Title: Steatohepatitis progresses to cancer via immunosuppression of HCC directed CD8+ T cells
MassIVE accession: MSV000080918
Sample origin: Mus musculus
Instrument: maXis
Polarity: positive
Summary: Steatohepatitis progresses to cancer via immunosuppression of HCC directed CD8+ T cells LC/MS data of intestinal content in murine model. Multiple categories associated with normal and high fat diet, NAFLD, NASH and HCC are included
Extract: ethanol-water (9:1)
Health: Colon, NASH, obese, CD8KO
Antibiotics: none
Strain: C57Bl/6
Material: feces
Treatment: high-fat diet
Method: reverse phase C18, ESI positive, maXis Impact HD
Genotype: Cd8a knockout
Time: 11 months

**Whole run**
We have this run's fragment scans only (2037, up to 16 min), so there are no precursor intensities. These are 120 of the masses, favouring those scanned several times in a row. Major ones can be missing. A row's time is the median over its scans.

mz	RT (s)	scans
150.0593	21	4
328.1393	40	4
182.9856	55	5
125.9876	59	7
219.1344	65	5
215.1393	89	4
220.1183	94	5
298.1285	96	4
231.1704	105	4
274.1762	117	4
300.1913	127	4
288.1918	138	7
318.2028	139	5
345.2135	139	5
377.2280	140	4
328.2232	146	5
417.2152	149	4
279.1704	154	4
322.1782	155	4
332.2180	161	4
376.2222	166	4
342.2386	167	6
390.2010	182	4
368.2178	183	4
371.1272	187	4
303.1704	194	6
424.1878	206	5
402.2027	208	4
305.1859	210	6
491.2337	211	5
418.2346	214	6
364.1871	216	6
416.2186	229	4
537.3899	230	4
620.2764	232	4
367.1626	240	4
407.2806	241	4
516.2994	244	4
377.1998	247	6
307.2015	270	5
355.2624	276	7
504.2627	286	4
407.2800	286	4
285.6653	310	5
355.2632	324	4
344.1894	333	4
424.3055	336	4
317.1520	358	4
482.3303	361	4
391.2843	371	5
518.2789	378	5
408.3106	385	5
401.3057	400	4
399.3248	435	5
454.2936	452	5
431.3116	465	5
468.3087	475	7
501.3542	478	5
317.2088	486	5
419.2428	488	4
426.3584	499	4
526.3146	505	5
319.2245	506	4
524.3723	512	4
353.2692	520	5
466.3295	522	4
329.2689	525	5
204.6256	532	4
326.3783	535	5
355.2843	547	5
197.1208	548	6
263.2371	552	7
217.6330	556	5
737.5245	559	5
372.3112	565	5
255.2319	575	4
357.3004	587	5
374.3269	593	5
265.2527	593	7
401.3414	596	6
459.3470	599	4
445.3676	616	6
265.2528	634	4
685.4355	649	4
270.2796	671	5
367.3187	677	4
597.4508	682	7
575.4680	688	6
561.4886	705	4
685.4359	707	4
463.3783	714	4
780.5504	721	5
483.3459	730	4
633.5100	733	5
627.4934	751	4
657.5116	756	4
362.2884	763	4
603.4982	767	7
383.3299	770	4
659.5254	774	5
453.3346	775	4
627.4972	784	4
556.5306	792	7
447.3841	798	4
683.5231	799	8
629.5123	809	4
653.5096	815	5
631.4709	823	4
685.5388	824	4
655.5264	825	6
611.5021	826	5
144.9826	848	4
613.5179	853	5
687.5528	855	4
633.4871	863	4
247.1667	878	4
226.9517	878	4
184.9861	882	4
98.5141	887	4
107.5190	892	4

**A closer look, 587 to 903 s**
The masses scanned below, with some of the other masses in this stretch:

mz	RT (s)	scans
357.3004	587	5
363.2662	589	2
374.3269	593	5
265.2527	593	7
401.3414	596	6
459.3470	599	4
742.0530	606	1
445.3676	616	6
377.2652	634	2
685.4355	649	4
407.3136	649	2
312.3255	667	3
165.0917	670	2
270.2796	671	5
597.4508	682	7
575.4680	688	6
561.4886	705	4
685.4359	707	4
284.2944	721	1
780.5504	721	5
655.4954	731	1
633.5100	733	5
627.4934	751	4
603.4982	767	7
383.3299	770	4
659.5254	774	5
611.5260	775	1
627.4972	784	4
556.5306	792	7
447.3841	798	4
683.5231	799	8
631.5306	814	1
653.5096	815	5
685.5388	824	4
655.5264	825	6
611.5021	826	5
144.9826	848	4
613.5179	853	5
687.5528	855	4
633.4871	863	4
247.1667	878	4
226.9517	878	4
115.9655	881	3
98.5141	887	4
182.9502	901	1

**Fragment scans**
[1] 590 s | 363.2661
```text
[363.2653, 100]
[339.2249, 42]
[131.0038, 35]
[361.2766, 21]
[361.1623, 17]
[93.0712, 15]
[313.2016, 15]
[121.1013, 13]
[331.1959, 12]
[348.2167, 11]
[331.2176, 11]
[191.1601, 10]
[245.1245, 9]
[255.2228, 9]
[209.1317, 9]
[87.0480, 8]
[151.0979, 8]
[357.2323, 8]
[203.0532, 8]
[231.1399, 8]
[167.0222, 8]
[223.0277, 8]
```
Low-mass fragments fit 121.1013 C9H13+, 93.0712 C7H9+.

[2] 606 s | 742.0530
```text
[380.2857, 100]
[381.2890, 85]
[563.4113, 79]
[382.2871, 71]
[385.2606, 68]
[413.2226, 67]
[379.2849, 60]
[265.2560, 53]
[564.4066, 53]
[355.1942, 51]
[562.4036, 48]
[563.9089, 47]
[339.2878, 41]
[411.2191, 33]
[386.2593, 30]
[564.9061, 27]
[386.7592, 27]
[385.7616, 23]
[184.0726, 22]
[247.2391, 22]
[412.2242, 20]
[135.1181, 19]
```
Low-mass fragments fit 135.1181 C10H15+.

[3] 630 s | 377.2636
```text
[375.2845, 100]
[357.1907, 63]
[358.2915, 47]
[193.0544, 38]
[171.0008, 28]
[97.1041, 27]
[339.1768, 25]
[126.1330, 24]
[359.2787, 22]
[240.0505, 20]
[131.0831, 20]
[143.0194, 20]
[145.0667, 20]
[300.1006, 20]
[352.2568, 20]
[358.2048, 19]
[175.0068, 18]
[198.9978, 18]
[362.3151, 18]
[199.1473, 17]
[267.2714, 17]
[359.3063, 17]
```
Unassigned.

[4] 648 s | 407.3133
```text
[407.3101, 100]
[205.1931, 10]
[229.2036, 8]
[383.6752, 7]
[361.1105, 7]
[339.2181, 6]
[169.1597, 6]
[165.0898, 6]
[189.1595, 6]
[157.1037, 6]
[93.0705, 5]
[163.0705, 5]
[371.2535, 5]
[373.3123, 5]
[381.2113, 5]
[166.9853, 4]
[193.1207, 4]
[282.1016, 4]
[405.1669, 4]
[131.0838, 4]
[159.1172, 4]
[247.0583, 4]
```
Low-mass fragments fit 169.1597 C11H21O+, 159.1172 C12H15+, 93.0705 C7H9+.

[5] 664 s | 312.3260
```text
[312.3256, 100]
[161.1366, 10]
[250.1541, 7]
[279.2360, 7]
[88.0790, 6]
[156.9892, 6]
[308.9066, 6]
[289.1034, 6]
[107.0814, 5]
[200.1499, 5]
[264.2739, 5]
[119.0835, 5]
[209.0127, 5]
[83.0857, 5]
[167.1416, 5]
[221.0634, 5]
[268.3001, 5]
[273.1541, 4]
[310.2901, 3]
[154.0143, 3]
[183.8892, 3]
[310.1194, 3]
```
Best ion formula, uncertain: C20H42NO+. This scan alone may not settle the call.

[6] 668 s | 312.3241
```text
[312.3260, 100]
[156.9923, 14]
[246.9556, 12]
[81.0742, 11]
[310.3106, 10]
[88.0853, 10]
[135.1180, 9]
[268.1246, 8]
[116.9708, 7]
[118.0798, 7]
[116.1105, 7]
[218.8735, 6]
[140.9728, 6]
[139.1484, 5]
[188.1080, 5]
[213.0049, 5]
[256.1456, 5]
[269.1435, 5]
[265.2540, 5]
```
Best ion formula, uncertain: C20H42NO+. This scan alone may not settle the call.

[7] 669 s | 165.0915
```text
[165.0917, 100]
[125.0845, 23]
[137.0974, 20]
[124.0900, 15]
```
Best ion formula, uncertain: C10H13O2+. This scan alone may not settle the call.

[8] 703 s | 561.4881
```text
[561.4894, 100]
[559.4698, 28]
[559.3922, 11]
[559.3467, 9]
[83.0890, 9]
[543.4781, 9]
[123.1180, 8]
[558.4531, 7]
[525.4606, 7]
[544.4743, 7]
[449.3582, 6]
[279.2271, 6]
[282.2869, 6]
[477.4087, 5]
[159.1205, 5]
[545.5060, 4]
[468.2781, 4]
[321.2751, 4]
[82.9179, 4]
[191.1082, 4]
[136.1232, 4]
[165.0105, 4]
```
Best ion formula, uncertain: C36H65O4+. This scan alone may not settle the call.

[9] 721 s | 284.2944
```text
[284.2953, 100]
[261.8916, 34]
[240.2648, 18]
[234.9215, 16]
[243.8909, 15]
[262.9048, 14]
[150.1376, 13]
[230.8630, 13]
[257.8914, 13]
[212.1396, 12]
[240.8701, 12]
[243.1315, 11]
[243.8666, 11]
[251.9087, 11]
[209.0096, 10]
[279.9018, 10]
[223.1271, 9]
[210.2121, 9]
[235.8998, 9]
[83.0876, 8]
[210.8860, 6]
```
Best ion formula, uncertain: C18H38NO+. Much of the strong signal is not assigned to this ion.

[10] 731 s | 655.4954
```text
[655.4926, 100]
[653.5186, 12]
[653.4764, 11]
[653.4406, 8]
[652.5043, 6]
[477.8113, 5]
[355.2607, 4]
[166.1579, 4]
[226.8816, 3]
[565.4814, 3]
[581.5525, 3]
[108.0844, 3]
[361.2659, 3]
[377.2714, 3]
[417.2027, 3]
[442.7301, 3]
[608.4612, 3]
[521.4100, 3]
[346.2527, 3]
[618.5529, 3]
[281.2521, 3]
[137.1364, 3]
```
Best ion formula, uncertain: C39H68NaO6+. Another ion of the same compound would help confirm this.

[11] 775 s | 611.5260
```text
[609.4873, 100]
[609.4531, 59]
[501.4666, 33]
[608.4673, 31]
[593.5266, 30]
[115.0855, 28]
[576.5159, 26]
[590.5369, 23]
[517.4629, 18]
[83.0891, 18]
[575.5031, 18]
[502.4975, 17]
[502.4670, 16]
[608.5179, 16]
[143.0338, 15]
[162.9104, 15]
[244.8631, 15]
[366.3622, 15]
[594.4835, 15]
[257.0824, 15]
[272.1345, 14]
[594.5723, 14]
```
Best ion formula, uncertain: C37H71O6+. This scan alone may not settle the call.

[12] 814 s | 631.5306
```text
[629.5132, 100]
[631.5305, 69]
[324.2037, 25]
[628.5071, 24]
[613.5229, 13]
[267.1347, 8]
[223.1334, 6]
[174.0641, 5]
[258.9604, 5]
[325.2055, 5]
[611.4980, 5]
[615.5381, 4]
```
Best ion formula, uncertain: C40H71O5+.

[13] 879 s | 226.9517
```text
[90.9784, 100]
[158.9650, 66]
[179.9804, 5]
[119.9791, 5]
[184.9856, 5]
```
Reads as salt cluster ion.

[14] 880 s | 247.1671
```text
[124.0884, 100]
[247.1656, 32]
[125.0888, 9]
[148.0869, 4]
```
The ion is C12H19N6+. This scan alone may not settle the call.
Fragment ions:
  124.0884: C6H10N3+
  148.0869: C8H10N3+ (loss of C4H9N3)
  247.1656: C12H19N6+ (precursor)

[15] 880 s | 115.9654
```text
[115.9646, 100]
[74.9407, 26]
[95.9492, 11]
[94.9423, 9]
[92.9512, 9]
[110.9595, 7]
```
Reads as inorganic or metal-containing ion.

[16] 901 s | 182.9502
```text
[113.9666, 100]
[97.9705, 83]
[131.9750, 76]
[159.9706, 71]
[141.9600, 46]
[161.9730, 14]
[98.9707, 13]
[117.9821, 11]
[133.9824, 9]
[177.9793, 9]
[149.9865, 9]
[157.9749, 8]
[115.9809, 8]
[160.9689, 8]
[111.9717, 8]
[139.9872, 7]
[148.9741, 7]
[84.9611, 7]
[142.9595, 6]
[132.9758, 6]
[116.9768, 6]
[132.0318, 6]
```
Reads as inorganic or metal-containing ion.

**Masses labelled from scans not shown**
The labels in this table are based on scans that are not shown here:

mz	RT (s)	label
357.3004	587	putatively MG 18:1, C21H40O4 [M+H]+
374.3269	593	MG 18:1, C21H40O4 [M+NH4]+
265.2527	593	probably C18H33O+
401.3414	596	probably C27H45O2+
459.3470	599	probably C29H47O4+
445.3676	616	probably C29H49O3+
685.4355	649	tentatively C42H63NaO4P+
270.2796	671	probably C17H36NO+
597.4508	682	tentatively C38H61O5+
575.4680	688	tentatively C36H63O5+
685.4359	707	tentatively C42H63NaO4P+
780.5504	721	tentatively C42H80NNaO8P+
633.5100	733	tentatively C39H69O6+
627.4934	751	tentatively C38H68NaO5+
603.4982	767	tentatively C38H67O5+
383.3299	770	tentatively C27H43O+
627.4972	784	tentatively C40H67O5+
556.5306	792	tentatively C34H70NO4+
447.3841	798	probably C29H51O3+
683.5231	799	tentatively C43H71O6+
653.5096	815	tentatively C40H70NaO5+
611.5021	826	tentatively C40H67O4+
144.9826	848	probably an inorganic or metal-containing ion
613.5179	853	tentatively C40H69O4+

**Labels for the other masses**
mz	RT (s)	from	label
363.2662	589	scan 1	no label
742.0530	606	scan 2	no label
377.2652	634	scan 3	no label
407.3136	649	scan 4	no label
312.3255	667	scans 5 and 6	tentatively C20H42NO+
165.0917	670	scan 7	tentatively C10H13O2+
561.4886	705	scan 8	tentatively C36H65O4+
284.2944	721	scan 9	tentatively C18H38NO+ (the spectrum may be mixed)
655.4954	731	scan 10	tentatively C39H68NaO6+
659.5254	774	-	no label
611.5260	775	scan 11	tentatively C37H71O6+
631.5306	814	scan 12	tentatively C40H71O5+
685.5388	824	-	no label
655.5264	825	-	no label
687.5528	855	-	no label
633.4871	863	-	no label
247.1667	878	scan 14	probably C12H19N6+
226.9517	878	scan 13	probably a salt cluster ion
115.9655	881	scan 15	probably an inorganic or metal-containing ion
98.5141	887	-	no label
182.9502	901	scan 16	probably an inorganic or metal-containing ion